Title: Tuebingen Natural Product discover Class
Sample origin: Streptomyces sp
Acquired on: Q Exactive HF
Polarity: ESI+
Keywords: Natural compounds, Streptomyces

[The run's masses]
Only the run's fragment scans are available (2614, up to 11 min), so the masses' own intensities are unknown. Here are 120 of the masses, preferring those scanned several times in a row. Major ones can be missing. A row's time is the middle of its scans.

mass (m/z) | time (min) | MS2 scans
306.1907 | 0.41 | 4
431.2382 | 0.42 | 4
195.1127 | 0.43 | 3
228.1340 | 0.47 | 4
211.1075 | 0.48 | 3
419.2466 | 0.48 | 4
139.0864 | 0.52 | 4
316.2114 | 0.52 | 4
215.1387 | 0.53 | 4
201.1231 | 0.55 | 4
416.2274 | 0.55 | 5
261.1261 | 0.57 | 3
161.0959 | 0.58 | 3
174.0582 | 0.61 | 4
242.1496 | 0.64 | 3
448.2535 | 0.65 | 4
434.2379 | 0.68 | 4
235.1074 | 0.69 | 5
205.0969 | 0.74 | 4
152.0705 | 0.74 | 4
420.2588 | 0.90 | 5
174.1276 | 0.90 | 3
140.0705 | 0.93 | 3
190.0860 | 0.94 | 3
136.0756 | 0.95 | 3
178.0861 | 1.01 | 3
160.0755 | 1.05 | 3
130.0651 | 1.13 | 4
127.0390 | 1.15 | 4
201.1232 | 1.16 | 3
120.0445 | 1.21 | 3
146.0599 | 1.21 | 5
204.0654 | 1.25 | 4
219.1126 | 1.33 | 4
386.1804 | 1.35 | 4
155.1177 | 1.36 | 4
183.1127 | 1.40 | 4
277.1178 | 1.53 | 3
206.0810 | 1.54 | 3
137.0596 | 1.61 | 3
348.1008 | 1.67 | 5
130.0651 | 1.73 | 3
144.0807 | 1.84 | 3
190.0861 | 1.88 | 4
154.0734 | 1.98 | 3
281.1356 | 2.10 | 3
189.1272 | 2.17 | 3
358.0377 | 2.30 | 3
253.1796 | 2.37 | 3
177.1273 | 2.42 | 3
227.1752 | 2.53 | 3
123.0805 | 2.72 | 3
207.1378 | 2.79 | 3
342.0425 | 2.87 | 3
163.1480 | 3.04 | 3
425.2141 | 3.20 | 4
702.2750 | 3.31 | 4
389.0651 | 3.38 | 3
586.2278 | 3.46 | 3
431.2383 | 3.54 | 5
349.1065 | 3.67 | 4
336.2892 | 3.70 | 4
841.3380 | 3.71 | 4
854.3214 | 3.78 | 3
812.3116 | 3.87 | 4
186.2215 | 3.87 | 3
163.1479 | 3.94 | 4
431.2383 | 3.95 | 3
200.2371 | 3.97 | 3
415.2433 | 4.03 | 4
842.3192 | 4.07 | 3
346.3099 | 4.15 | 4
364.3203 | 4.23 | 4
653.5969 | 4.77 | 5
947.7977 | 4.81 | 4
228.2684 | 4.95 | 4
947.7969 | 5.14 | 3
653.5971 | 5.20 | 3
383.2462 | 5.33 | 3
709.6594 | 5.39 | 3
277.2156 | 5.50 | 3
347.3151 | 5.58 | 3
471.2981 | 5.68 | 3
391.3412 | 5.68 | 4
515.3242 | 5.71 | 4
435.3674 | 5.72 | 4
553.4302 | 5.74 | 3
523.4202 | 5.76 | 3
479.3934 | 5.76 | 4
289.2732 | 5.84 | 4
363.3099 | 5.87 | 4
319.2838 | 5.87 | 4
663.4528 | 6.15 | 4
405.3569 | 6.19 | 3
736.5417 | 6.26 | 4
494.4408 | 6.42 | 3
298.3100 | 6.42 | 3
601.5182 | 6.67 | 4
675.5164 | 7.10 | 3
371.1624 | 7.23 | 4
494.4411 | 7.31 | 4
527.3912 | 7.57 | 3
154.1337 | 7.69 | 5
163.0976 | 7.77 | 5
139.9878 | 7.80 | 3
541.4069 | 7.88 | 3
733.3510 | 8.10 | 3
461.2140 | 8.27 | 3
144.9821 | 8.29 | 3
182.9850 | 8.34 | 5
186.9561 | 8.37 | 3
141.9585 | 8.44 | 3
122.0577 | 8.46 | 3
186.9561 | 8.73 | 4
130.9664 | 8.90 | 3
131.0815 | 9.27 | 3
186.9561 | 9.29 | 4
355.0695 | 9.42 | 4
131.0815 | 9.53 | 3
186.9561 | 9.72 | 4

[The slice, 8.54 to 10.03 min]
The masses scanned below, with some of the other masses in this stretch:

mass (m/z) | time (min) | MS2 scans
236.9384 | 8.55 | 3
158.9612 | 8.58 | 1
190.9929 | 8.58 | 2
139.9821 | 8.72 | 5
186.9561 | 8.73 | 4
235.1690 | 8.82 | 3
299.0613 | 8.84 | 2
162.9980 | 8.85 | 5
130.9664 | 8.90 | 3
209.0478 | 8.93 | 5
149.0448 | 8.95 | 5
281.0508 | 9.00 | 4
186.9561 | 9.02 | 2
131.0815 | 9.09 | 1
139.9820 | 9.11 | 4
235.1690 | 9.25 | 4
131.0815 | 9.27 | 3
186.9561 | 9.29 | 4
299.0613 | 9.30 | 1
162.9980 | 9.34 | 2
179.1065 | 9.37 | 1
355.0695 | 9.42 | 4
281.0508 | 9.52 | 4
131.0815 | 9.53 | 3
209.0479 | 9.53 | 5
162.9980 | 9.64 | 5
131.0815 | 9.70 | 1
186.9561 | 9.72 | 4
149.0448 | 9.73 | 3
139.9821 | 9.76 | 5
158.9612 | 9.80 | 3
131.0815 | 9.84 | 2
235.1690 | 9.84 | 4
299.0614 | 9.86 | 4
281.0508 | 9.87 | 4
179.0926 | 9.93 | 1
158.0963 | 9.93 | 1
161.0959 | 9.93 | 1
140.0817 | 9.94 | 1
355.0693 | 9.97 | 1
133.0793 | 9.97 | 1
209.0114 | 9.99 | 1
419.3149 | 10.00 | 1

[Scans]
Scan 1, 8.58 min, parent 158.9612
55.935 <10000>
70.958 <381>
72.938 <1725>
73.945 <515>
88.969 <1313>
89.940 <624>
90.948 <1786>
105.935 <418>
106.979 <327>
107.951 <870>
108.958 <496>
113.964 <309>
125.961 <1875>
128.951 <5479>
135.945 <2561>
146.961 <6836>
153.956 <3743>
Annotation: Reads as inorganic or metal-containing ion.

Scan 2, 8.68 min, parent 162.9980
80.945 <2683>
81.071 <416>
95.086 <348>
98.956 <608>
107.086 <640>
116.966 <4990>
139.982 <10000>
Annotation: Reads as inorganic or metal-containing ion.

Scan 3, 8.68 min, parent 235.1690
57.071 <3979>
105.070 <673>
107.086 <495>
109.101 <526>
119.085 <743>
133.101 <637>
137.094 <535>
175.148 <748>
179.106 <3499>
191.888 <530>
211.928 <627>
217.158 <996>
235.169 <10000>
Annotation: Likely formula C15H22O2 ([M+H]+, ion C15H23O2+).
Peaks: 57.071 = C4H9+; 105.070 = C8H9+; 107.086 = C8H11+; 109.101 = C8H13+; 119.085 = C9H11+; 133.101 = C10H13+; 175.148 = C13H19+; 179.106 = C11H15O2+; 217.158 = C15H21O+; 235.169 = precursor

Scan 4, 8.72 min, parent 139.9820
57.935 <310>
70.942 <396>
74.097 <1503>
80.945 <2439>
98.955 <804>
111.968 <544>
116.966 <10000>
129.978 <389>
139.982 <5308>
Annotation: Reads as inorganic or metal-containing ion.

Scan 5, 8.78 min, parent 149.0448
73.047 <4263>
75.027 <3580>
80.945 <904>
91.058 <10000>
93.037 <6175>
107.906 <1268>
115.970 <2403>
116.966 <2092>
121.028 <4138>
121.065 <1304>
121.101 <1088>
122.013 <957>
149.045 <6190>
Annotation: No annotation.

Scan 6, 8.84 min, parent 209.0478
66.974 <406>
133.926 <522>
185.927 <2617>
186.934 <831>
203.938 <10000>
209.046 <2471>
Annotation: Reads as inorganic or metal-containing ion. This scan alone may not settle the call.

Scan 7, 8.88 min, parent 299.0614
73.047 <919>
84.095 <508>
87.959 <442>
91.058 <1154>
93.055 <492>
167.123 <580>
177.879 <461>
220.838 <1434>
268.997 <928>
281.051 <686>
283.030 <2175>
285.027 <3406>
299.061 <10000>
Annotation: Reads as metal adduct ion.

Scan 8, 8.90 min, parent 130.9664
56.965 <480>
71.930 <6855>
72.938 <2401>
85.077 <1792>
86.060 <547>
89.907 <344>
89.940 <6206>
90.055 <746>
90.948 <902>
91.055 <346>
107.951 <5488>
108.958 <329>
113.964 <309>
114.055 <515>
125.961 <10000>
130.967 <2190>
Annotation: Reads as inorganic or metal-containing ion.

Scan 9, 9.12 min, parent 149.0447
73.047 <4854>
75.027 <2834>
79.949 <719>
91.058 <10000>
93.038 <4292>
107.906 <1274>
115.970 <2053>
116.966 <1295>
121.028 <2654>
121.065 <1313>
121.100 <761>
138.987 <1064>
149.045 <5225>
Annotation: No annotation.

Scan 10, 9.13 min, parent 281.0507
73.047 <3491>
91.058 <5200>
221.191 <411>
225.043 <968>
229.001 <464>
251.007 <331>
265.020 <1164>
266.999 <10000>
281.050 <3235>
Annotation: Reads as siloxane background ion.

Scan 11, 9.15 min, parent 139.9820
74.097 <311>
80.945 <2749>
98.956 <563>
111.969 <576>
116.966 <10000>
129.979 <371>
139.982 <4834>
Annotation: Reads as inorganic or metal-containing ion.

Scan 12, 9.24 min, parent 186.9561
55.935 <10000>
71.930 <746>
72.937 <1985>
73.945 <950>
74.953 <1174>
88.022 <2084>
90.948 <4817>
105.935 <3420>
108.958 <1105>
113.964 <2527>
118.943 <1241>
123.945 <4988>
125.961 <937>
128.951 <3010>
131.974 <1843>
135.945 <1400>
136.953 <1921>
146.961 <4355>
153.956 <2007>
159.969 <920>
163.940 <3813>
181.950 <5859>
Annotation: Reads as inorganic or metal-containing ion.

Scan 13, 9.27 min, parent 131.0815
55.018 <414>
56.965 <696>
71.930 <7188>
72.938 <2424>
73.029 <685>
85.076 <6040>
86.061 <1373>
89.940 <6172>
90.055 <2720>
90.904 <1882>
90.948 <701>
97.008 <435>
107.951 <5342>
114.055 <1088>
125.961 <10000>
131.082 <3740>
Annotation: Likely formula C5H10N2O2 ([M+H]+, ion C5H11N2O2+). Some main peaks are unassigned, so the spectrum may be mixed.

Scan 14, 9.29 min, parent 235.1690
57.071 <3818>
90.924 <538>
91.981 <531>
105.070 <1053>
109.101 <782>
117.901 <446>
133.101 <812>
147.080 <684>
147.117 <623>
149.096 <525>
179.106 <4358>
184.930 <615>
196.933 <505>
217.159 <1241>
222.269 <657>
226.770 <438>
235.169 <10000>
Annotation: Likely formula C15H22O2 ([M+H]+, ion C15H23O2+).
Peaks: 57.071 = C4H9+; 105.070 = C8H9+; 109.101 = C8H13+; 133.101 = C10H13+; 147.080 = C10H11O+; 147.117 = C11H15+; 149.096 = C10H13O+; 179.106 = C11H15O2+; 217.159 = C15H21O+; 235.169 = precursor

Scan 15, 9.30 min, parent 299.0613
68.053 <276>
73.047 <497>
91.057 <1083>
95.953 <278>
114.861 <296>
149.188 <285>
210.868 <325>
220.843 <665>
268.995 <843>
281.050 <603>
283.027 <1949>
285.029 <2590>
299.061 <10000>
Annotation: Reads as metal adduct ion.

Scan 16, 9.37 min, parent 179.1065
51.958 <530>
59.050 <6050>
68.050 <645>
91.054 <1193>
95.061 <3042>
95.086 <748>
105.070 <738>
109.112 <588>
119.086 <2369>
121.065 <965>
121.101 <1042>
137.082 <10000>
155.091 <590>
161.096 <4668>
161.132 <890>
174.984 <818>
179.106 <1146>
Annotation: The ion is C11H15O2+. Possibly formed in the source.
Peaks: 59.050 = C3H7O+; 91.054 = C7H7+; 95.086 = C7H11+; 105.070 = C8H9+; 119.086 = C9H11+; 121.065 = C8H9O+; 121.101 = C9H13+; 161.096 = C11H13O+; 179.106 = precursor

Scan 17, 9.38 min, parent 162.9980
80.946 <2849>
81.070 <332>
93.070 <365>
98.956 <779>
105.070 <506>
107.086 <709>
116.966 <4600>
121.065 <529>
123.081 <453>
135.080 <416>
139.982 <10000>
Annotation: Reads as inorganic or metal-containing ion.

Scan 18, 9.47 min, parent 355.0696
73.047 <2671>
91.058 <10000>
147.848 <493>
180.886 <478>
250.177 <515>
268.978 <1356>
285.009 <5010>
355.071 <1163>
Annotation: Reads as siloxane background ion.

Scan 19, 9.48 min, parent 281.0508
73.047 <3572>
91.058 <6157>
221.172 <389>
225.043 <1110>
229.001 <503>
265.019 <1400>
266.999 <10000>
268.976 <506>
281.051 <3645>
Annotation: Reads as siloxane background ion.

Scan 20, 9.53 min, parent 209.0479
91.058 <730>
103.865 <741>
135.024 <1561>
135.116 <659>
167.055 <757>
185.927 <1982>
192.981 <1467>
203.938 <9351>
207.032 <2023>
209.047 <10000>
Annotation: Reads as inorganic or metal-containing ion.

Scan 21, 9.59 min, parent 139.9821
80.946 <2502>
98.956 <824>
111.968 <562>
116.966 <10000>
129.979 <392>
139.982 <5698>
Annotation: Reads as inorganic or metal-containing ion.

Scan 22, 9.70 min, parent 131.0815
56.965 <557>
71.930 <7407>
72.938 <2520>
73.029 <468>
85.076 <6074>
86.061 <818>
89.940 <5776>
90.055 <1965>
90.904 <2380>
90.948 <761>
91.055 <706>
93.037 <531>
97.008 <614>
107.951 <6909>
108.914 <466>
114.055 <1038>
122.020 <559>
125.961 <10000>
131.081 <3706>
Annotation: Likely formula C5H10N2O2 ([M+H]+, ion C5H11N2O2+). Some main peaks are unassigned, so the spectrum may be mixed.

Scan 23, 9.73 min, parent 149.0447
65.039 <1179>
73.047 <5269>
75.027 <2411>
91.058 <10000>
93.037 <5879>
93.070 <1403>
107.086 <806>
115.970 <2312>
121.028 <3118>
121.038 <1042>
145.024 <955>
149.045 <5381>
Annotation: No confident match or formula.

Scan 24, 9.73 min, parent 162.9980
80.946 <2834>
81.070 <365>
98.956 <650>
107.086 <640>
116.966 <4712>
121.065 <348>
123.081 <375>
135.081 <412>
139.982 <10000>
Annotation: Reads as inorganic or metal-containing ion.

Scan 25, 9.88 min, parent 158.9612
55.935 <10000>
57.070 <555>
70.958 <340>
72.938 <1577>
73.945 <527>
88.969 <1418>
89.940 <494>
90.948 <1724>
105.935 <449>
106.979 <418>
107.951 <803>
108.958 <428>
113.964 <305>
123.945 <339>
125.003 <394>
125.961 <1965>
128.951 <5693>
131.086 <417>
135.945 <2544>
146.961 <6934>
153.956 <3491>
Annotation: Reads as inorganic or metal-containing ion.

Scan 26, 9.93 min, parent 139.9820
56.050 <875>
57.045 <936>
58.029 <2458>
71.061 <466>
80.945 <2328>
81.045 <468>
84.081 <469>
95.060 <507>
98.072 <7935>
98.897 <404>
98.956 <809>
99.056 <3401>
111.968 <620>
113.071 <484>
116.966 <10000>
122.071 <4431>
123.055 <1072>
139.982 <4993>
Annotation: Reads as inorganic or metal-containing ion.

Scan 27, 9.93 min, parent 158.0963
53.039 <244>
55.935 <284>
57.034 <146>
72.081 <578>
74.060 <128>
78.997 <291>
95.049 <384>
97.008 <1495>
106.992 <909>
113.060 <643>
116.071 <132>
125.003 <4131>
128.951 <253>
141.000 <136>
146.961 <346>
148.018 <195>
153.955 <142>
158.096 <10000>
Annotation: Unknown.

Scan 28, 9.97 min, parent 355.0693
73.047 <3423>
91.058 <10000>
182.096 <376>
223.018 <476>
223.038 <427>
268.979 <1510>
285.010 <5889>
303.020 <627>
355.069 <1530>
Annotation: Reads as siloxane background ion.

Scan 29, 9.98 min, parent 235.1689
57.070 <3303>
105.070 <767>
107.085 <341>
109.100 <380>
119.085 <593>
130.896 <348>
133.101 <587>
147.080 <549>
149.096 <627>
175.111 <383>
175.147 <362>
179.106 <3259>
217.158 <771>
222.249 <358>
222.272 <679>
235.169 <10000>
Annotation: Likely formula C15H22O2 ([M+H]+, ion C15H23O2+).
Peaks: 57.070 = C4H9+; 105.070 = C8H9+; 107.085 = C8H11+; 119.085 = C9H11+; 133.101 = C10H13+; 147.080 = C10H11O+; 149.096 = C10H13O+; 179.106 = C11H15O2+; 235.169 = precursor
Ranked candidates for C15H22O2 [M+H]+: Petasol, C=C(C)C1CC2(C)C(=CC1=O)CCC(O)C2C 0.07; 3,5-ditert-butyl-4-oxocyclohexa-1,5-diene-1-carbaldehyde, CC(C)(C)C1=CC(C=O)=CC(C(C)(C)C)C1=O 0.06; C=C1C=C(C(C)(C)C)C(=O)C(C(C)(C)CO)=C1 0.04; 5,7-ditert-butyl-1-oxaspiro[2.5]octa-4,7-dien-6-one, CC(C)(C)C1=CC2(C=C(C(C)(C)C)C1=O)CO2 0.04; none of these 0.79

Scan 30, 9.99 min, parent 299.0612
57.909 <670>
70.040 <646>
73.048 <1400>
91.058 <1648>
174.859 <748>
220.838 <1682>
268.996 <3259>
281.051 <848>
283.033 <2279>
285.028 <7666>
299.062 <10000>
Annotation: Reads as metal adduct ion.

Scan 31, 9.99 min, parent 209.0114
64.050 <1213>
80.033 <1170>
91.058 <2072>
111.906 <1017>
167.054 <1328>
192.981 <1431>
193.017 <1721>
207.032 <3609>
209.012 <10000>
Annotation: Reads as siloxane background ion.

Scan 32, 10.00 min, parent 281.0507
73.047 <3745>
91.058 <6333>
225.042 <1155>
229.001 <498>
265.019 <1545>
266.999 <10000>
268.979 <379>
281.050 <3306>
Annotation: Reads as siloxane background ion.

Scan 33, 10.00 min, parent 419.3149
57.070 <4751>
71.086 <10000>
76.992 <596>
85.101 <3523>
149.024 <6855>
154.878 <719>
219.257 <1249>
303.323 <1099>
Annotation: Likely formula C26H42O4 ([M+H]+, ion C26H43O4+).
Peaks: 57.070 = C4H9+; 71.086 = C5H11+; 85.101 = C6H13+; 149.024 = C8H5O3+

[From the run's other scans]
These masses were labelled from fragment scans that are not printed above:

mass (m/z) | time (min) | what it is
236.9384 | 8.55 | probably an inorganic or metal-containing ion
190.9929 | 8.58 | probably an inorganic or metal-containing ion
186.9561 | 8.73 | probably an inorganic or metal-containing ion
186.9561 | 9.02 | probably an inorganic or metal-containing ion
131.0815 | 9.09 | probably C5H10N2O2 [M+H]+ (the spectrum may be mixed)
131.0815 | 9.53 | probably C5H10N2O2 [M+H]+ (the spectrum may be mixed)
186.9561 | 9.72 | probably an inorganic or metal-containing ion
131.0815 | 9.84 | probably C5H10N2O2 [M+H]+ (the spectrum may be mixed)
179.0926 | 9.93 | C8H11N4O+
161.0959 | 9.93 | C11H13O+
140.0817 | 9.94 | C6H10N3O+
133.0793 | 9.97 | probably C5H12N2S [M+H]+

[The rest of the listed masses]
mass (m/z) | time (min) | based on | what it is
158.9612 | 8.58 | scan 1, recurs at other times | probably an inorganic or metal-containing ion (perhaps background, or a peak's tail)
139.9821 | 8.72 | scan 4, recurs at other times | probably an inorganic or metal-containing ion (perhaps background, or a peak's tail)
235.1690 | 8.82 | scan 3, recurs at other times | probably C15H22O2 [M+H]+ (perhaps background, or a peak's tail)
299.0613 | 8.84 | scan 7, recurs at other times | probably a metal adduct ion (perhaps background, or a peak's tail)
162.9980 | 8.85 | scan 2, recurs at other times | probably an inorganic or metal-containing ion (perhaps background, or a peak's tail)
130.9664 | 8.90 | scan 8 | probably an inorganic or metal-containing ion
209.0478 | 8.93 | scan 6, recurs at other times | probably an inorganic or metal-containing ion (perhaps background, or a peak's tail)
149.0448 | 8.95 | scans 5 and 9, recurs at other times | unlabelled (perhaps background, or a peak's tail)
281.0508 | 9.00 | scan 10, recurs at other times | probably a siloxane background ion (perhaps background, or a peak's tail)
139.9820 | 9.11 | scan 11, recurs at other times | probably an inorganic or metal-containing ion (perhaps background, or a peak's tail)
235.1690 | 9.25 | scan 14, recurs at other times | probably C15H22O2 [M+H]+ (perhaps background, or a peak's tail)
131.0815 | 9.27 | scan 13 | probably C5H10N2O2 [M+H]+ (the spectrum may be mixed)
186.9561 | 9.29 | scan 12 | probably an inorganic or metal-containing ion
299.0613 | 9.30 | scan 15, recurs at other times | probably a metal adduct ion (perhaps background, or a peak's tail)
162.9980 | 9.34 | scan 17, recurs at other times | probably an inorganic or metal-containing ion (perhaps background, or a peak's tail)
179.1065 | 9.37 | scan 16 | C11H15O2+
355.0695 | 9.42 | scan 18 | probably a siloxane background ion
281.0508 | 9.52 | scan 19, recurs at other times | probably a siloxane background ion (perhaps background, or a peak's tail)
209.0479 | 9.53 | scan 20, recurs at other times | probably an inorganic or metal-containing ion (perhaps background, or a peak's tail)
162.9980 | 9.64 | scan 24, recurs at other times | probably an inorganic or metal-containing ion (perhaps background, or a peak's tail)
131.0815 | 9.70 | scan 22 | probably C5H10N2O2 [M+H]+ (the spectrum may be mixed)
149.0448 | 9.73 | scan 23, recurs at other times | unlabelled (perhaps background, or a peak's tail)
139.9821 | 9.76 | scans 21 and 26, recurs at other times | probably an inorganic or metal-containing ion (perhaps background, or a peak's tail)
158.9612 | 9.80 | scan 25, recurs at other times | probably an inorganic or metal-containing ion (perhaps background, or a peak's tail)
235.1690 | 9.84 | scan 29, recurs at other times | probably C15H22O2 [M+H]+ (perhaps background, or a peak's tail)
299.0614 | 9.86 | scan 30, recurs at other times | probably a metal adduct ion (perhaps background, or a peak's tail)
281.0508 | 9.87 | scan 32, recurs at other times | probably a siloxane background ion (perhaps background, or a peak's tail)
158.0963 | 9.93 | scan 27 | unlabelled
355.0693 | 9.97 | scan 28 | probably a siloxane background ion
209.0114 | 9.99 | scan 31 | probably a siloxane background ion
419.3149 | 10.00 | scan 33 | probably C26H42O4 [M+H]+